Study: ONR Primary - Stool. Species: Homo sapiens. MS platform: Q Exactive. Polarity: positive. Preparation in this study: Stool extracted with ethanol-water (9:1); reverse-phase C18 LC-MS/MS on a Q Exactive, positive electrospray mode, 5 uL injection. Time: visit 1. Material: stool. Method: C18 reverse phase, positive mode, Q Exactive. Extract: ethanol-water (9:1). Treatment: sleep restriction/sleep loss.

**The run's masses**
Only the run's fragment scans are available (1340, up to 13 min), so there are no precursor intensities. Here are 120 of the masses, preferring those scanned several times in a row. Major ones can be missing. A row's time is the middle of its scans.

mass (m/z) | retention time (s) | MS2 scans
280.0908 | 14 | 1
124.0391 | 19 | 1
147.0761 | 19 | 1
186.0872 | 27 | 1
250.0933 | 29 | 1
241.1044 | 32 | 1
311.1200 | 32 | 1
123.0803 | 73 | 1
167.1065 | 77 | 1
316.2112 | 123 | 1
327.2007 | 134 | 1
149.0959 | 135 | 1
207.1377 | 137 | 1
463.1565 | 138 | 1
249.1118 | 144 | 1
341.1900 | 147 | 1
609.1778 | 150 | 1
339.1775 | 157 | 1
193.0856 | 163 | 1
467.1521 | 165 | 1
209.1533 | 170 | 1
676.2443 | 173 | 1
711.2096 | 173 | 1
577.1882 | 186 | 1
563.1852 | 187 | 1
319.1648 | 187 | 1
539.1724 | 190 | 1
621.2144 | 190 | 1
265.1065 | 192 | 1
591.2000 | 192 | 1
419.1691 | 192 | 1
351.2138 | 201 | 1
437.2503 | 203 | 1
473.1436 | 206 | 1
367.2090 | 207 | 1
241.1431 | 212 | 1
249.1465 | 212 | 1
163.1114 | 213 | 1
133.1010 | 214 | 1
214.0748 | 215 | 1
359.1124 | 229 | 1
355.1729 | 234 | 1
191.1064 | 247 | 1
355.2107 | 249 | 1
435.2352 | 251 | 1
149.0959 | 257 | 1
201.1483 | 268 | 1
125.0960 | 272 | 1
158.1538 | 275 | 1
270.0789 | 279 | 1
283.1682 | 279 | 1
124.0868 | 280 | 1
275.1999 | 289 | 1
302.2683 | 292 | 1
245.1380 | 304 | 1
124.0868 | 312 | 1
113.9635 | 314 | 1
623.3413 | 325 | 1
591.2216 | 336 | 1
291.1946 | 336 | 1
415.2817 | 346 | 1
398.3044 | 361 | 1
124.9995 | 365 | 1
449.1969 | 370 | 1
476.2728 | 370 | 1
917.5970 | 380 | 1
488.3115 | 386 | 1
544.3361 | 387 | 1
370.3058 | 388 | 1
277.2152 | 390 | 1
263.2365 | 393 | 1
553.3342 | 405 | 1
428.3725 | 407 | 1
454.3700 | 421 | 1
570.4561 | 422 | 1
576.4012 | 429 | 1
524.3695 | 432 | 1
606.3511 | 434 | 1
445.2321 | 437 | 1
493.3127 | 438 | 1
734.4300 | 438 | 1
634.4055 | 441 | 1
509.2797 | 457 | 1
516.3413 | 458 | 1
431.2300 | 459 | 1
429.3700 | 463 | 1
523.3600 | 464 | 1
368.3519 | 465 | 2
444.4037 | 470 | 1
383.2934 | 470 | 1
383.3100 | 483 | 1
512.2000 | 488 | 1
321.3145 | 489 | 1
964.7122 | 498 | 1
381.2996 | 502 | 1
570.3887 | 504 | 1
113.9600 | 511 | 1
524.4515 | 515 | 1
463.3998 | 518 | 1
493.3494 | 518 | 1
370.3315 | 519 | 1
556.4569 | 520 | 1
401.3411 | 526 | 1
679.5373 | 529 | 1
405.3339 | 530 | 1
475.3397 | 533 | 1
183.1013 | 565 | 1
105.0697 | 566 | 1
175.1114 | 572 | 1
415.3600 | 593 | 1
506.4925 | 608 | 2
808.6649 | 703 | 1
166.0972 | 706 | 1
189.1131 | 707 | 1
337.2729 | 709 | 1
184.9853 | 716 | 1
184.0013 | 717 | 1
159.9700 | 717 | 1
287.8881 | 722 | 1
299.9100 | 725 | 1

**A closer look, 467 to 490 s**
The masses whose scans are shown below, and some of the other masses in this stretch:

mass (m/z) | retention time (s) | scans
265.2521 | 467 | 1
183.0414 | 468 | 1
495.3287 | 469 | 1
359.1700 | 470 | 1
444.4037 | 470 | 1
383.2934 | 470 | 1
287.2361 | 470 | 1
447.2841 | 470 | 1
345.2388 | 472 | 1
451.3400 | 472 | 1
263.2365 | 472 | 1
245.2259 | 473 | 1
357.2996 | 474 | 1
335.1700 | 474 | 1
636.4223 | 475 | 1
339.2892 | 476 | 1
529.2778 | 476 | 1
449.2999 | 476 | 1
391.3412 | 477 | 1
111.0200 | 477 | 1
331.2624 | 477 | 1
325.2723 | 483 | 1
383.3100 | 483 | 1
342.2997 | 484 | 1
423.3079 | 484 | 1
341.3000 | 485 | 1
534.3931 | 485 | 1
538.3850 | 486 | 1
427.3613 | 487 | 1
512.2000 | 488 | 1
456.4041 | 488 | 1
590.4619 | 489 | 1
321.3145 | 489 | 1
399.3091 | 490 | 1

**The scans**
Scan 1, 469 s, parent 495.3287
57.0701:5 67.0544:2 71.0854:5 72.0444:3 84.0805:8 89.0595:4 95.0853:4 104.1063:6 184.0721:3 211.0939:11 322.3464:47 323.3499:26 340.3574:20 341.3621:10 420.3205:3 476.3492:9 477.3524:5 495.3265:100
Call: Low-mass fragments fit 104.1063 C5H14NO+, 95.0853 C7H11+, 89.0595 C4H9O2+, 84.0805 C5H10N+, 72.0444 C3H6NO+, 71.0854 C5H11+, 67.0544 C5H7+, 57.0701 C4H9+.

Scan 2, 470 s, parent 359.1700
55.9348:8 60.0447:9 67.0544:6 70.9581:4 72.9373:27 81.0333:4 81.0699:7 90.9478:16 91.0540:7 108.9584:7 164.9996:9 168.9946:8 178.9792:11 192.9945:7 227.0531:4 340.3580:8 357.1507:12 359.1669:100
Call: Probably not a sample metabolite as such: iron adduct ion, FeC17H35O2S+. Confidence 0.77.

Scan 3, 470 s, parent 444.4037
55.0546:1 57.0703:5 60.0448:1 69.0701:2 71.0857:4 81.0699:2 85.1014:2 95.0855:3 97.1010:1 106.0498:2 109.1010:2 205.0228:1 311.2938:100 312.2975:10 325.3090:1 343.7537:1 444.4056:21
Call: The ion is best explained as C26H54NO4+.
Peak assignments:
m/z 444.4056 C26H54NO4+ (precursor)
m/z 311.2938 C20H39O2+
m/z 57.0703 C4H9+

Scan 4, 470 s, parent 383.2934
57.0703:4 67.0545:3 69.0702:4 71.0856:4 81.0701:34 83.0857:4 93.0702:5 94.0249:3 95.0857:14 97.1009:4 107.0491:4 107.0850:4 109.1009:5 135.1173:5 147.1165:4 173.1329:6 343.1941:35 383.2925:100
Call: Ion formula probably C26H39O2+. Confidence 0.70.
Peak assignments:
m/z 383.2925 C26H39O2+ (precursor)
m/z 173.1329 C13H17+
m/z 147.1165 C11H15+
m/z 135.1173 C10H15+
m/z 109.1009 C8H13+
m/z 107.0850 C8H11+
m/z 107.0491 C7H7O+
m/z 97.1009 C7H13+
m/z 95.0857 C7H11+
m/z 93.0702 C7H9+
m/z 83.0857 C6H11+
m/z 81.0701 C6H9+
m/z 71.0856 C5H11+
m/z 69.0702 C5H9+
m/z 67.0545 C5H7+
m/z 57.0703 C4H9+

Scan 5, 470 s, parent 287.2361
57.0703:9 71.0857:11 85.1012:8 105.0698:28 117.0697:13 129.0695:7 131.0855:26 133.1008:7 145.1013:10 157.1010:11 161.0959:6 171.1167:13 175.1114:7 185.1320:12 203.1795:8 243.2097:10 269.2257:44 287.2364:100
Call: Likely formula C20H32O2 ([M+H-H2O]+, ion C20H31O+). Confidence 0.86.
Peak assignments:
m/z 287.2364 C20H31O+ (precursor)
m/z 269.2257 C20H29+
m/z 243.2097 C18H27+
m/z 203.1795 C15H23+
m/z 185.1320 C14H17+
m/z 175.1114 C12H15O+
m/z 171.1167 C13H15+
m/z 161.0959 C11H13O+
m/z 157.1010 C12H13+
m/z 145.1013 C11H13+
m/z 133.1008 C10H13+
m/z 131.0855 C10H11+
m/z 129.0695 C10H9+
m/z 117.0697 C9H9+
m/z 105.0698 C8H9+
m/z 85.1012 C6H13+
m/z 71.0857 C5H11+
m/z 57.0703 C4H9+

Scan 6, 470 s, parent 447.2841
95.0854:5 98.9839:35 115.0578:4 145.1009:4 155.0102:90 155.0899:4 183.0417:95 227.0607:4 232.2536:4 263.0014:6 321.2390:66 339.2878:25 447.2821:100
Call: Tentative formulas, best first: C21H45NaO6P+, score 0.49.

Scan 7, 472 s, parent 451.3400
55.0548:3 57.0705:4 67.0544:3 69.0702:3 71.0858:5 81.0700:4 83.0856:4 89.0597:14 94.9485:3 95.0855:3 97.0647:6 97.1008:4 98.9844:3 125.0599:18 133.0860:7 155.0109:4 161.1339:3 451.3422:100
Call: Low-mass fragments fit 133.0860 C6H13O3+, 125.0599 C7H9O2+, 97.1008 C7H13+, 97.0647 C6H9O+, 95.0855 C7H11+, 89.0597 C4H9O2+, 83.0856 C6H11+, 81.0700 C6H9+, 71.0858 C5H11+, 69.0702 C5H9+, 67.0544 C5H7+, 57.0705 C4H9+, 55.0548 C4H7+.

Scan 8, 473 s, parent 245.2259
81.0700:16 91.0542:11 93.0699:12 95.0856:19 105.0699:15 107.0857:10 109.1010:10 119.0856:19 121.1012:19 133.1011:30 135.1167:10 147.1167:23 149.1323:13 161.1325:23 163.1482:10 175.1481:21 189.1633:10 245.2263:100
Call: Ion formula C18H29+; adduct and structure open. Confidence 1.00.
Peak assignments:
m/z 245.2263 C18H29+ (precursor)
m/z 189.1633 C14H21+
m/z 175.1481 C13H19+
m/z 163.1482 C12H19+
m/z 161.1325 C12H17+
m/z 149.1323 C11H17+
m/z 147.1167 C11H15+
m/z 135.1167 C10H15+
m/z 133.1011 C10H13+
m/z 121.1012 C9H13+
m/z 119.0856 C9H11+
m/z 109.1010 C8H13+
m/z 107.0857 C8H11+
m/z 105.0699 C8H9+
m/z 95.0856 C7H11+
m/z 93.0699 C7H9+
m/z 91.0542 C7H7+
m/z 81.0700 C6H9+

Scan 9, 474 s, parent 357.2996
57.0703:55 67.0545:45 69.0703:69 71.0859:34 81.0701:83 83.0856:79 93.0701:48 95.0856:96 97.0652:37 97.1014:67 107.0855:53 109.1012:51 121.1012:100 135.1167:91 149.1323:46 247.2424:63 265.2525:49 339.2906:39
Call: A weak lead: MG 18:1, C21H40O4, [M+H]+. Confidence 0.51.
Peak assignments:
m/z 339.2906 C21H39O3+
m/z 265.2525 C18H33O+
m/z 247.2424 C18H31+
m/z 149.1323 C11H17+
m/z 135.1167 C10H15+
m/z 121.1012 C9H13+
m/z 109.1012 C8H13+
m/z 107.0855 C8H11+
m/z 97.1014 C7H13+
m/z 97.0652 C6H9O+
m/z 95.0856 C7H11+
m/z 93.0701 C7H9+
m/z 83.0856 C6H11+
m/z 81.0701 C6H9+
m/z 71.0859 C5H11+
m/z 69.0703 C5H9+
m/z 67.0545 C5H7+
m/z 57.0703 C4H9+

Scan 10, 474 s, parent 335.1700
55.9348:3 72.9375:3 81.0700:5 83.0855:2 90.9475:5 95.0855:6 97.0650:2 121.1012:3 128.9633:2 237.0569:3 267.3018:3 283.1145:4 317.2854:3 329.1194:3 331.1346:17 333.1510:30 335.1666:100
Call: Low-mass fragments fit 121.1012 C9H13+, 97.0650 C6H9O+, 95.0855 C7H11+, 83.0855 C6H11+, 81.0700 C6H9+.

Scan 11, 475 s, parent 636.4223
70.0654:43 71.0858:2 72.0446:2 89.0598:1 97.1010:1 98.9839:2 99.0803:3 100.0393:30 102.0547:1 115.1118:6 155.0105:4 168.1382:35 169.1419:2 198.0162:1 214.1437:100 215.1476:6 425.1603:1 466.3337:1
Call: Tentative formulas, best first: C32H63NO9P+, score 0.77. Top candidate: [M+H]+ of C32H62NO9P. If C32H63NO9P+: fragments: 214.1437 C11H20NO3+, 168.1382 C10H18NO+, 155.0105 C3H8O5P+, 115.1118 C7H15O+, 100.0393 C4H6NO2+, 70.0654 C4H8N+.

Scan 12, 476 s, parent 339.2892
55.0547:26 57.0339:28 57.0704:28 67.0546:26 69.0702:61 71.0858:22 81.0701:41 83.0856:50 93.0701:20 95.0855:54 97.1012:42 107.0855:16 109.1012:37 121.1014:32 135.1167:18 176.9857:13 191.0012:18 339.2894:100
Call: Comes out with scan 9, and the two masses fit one molecule, C21H40O4, as [M+H]+ there and [M+H-H2O]+ here. The ion is then C21H39O3+.
Peak assignments:
m/z 339.2894 C21H39O3+ (precursor)
m/z 135.1167 C10H15+
m/z 121.1014 C9H13+
m/z 109.1012 C8H13+
m/z 107.0855 C8H11+
m/z 97.1012 C7H13+
m/z 95.0855 C7H11+
m/z 93.0701 C7H9+
m/z 83.0856 C6H11+
m/z 81.0701 C6H9+
m/z 71.0858 C5H11+
m/z 69.0702 C5H9+
m/z 67.0546 C5H7+
m/z 57.0704 C4H9+
m/z 57.0339 C3H5O+
m/z 55.0547 C4H7+

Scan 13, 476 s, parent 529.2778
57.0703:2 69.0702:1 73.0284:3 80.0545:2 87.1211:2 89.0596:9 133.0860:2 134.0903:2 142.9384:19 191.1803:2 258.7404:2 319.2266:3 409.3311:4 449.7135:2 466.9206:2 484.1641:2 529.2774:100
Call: Low-mass fragments fit 133.0860 C6H13O3+, 89.0596 C4H9O2+, 73.0284 C3H5O2+, 69.0702 C5H9+, 57.0703 C4H9+.

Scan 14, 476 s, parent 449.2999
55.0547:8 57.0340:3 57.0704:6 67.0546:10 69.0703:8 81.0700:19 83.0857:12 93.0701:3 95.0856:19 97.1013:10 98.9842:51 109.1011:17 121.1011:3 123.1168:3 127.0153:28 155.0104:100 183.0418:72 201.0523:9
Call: Tentative formulas, best first: C23H46O6P+, score 0.12. Low-mass fragments fit 109.1011 C8H13+, 97.1013 C7H13+, 95.0856 C7H11+, 83.0857 C6H11+, 81.0700 C6H9+, 69.0703 C5H9+, 67.0546 C5H7+, 57.0704 C4H9+, 55.0547 C4H7+.

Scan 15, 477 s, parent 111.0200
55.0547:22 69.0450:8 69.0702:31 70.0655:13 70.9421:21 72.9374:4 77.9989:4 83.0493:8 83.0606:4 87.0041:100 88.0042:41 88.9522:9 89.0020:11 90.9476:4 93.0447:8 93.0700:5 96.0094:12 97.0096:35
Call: No annotation.

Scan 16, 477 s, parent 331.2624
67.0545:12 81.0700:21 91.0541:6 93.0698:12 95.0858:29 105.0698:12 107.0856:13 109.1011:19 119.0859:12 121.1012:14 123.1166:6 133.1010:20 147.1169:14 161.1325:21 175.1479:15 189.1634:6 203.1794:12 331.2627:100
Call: A weak lead: FA 22:4;O, C22H36O3, [M+H-H2O]+. Confidence 0.82.
Peak assignments:
m/z 331.2627 C22H35O2+ (precursor)
m/z 203.1794 C15H23+
m/z 189.1634 C14H21+
m/z 175.1479 C13H19+
m/z 161.1325 C12H17+
m/z 147.1169 C11H15+
m/z 133.1010 C10H13+
m/z 123.1166 C9H15+
m/z 121.1012 C9H13+
m/z 119.0859 C9H11+
m/z 109.1011 C8H13+
m/z 107.0856 C8H11+
m/z 105.0698 C8H9+
m/z 95.0858 C7H11+
m/z 93.0698 C7H9+
m/z 91.0541 C7H7+
m/z 81.0700 C6H9+
m/z 67.0545 C5H7+

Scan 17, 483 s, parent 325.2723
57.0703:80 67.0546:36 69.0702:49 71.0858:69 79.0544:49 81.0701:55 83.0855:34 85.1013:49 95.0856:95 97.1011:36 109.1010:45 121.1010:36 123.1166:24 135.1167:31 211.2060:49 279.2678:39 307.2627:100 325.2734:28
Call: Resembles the [M+H-H2O]+ spectrum of FA 16:1 (m/z 237.2213); the precursor differs by +C4H8O2. That gives C20H37O3+. The formula is firmer than the structure.
Peak assignments:
m/z 325.2734 C20H37O3+ (precursor)
m/z 307.2627 C20H35O2+
m/z 135.1167 C10H15+
m/z 123.1166 C9H15+
m/z 121.1010 C9H13+
m/z 109.1010 C8H13+
m/z 97.1011 C7H13+
m/z 95.0856 C7H11+
m/z 85.1013 C6H13+
m/z 83.0855 C6H11+
m/z 81.0701 C6H9+
m/z 79.0544 C6H7+
m/z 71.0858 C5H11+
m/z 69.0702 C5H9+
m/z 67.0546 C5H7+
m/z 57.0703 C4H9+

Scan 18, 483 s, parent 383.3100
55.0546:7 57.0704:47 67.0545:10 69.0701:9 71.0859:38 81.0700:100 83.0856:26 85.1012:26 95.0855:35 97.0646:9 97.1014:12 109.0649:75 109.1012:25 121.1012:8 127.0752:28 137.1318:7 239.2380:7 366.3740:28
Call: Low-mass fragments fit 137.1318 C10H17+, 127.0752 C7H11O2+, 121.1012 C9H13+, 109.1012 C8H13+, 109.0649 C7H9O+, 97.1014 C7H13+, 97.0646 C6H9O+, 95.0855 C7H11+, 85.1012 C6H13+, 83.0856 C6H11+, 81.0700 C6H9+, 71.0859 C5H11+, 69.0701 C5H9+, 67.0545 C5H7+, 57.0704 C4H9+, 55.0546 C4H7+.

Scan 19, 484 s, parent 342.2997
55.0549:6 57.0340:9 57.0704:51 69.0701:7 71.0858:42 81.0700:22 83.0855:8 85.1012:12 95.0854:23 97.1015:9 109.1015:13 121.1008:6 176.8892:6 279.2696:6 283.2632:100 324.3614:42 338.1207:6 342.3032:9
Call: Ion formula C20H40NO3+; adduct and structure open. Confidence 0.98.
Peak assignments:
m/z 342.3032 C20H40NO3+ (precursor)
m/z 283.2632 C18H35O2+
m/z 121.1008 C9H13+
m/z 109.1015 C8H13+
m/z 97.1015 C7H13+
m/z 95.0854 C7H11+
m/z 85.1012 C6H13+
m/z 83.0855 C6H11+
m/z 81.0700 C6H9+
m/z 71.0858 C5H11+
m/z 69.0701 C5H9+
m/z 57.0704 C4H9+
m/z 57.0340 C3H5O+
m/z 55.0549 C4H7+

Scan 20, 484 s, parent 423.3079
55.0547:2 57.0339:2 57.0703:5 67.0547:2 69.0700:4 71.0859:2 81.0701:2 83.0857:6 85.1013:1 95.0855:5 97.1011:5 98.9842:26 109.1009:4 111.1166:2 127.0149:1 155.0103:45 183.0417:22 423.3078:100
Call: Low-mass fragments fit 111.1166 C8H15+, 109.1009 C8H13+, 97.1011 C7H13+, 95.0855 C7H11+, 83.0857 C6H11+, 71.0859 C5H11+, 69.0700 C5H9+, 57.0703 C4H9+, 57.0339 C3H5O+.

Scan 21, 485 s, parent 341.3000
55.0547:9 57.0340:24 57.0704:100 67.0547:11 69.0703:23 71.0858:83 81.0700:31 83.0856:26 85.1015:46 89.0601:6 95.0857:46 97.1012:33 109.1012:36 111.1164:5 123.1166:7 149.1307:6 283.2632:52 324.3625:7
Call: Low-mass fragments fit 123.1166 C9H15+, 111.1164 C8H15+, 109.1012 C8H13+, 97.1012 C7H13+, 95.0857 C7H11+, 89.0601 C4H9O2+, 85.1015 C6H13+, 83.0856 C6H11+, 81.0700 C6H9+, 71.0858 C5H11+, 69.0703 C5H9+, 67.0547 C5H7+, 57.0704 C4H9+, 57.0340 C3H5O+, 55.0547 C4H7+.

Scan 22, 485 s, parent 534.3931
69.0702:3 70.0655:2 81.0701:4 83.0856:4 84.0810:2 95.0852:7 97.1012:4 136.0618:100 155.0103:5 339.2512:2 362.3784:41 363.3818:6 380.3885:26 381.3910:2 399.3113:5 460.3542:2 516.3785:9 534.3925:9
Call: Low-mass fragments fit 136.0618 C5H6N5+, 95.0852 C7H11+.

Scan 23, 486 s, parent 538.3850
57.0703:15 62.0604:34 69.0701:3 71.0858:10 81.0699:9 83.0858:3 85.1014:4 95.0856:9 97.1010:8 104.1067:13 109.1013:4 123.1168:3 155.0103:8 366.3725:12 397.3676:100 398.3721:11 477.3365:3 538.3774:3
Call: Level 3: LPE 22:0 | C27H56NO7P | [M+H]+.
Peak assignments:
m/z 397.3676 C25H49O3+
m/z 366.3725 C24H48NO+
m/z 155.0103 C3H8O5P+
m/z 97.1010 C7H13+
m/z 95.0856 C7H11+
m/z 85.1014 C6H13+
m/z 81.0699 C6H9+
m/z 71.0858 C5H11+
m/z 62.0604 C2H8NO+
m/z 57.0703 C4H9+

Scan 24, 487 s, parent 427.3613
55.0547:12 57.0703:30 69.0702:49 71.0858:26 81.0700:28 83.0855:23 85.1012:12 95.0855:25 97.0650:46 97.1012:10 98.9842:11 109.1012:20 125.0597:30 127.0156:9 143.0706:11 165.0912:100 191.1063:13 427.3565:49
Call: Low-mass fragments fit 165.0912 C10H13O2+, 143.0706 C7H11O3+, 125.0597 C7H9O2+, 109.1012 C8H13+, 97.1012 C7H13+, 97.0650 C6H9O+, 95.0855 C7H11+, 85.1012 C6H13+, 83.0855 C6H11+, 81.0700 C6H9+, 71.0858 C5H11+, 69.0702 C5H9+, 57.0703 C4H9+, 55.0547 C4H7+.

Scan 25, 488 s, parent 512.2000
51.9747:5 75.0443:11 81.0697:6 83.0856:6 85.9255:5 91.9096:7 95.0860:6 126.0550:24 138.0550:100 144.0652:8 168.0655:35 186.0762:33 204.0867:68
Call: Low-mass fragments fit 168.0655 C8H10NO3+, 144.0652 C6H10NO3+, 138.0550 C7H8NO2+, 126.0550 C6H8NO2+, 95.0860 C7H11+, 83.0856 C6H11+, 81.0697 C6H9+, 75.0443 C3H7O2+.

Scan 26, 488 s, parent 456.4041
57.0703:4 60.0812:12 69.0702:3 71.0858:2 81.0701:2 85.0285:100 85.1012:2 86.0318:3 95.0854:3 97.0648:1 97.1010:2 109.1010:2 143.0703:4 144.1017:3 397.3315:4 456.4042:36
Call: [M+H]+ of CAR 20:0, C27H53NO4 (rule-based lipid annotation). The spectrum gives chain length, not branching or attachment site.
Peak assignments:
m/z 456.4042 C27H54NO4+ (precursor)
m/z 85.0285 C4H5O2+
m/z 60.0812 C3H10N+

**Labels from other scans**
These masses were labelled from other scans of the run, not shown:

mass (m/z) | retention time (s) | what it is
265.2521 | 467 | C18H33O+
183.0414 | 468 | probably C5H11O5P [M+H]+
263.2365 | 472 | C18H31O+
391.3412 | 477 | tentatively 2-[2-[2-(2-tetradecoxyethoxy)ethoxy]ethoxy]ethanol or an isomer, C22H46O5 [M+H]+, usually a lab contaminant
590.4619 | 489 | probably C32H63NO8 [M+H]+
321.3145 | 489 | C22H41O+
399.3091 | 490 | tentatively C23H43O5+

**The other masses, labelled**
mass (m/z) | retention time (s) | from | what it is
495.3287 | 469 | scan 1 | no label
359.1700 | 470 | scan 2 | probably an iron adduct ion
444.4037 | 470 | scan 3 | C26H54NO4+
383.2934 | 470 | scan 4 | tentatively C26H39O2+
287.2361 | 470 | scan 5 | probably C20H32O2 [M+H-H2O]+
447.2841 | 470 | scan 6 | no label
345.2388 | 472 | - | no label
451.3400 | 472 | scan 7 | no label
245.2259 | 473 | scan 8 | C18H29+
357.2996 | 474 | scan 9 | tentatively MG 18:1, C21H40O4 [M+H]+
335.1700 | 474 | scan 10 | no label
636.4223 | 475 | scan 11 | no label
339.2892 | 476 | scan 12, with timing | probably [M+H-H2O]+ of the molecule that gives 357.2996 (tentatively MG 18:1)
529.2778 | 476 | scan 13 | no label
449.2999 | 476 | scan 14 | no label
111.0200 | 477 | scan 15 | no label
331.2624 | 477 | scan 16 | tentatively FA 22:4;O, C22H36O3 [M+H-H2O]+
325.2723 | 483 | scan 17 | C20H37O3+
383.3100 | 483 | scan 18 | no label
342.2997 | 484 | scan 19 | C20H40NO3+
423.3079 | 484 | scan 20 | no label
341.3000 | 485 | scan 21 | no label
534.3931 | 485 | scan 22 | no label
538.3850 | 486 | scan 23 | LPE 22:0, C27H56NO7P [M+H]+
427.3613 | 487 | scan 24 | no label
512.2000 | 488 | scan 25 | no label
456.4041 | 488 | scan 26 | CAR 20:0, C27H53NO4 [M+H]+

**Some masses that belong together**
- At 474 s, 2 masses probably come from one molecule, tentatively MG 18:1 (C21H40O4): 357.2996 [M+H]+ and 339.2892 [M+H-H2O]+.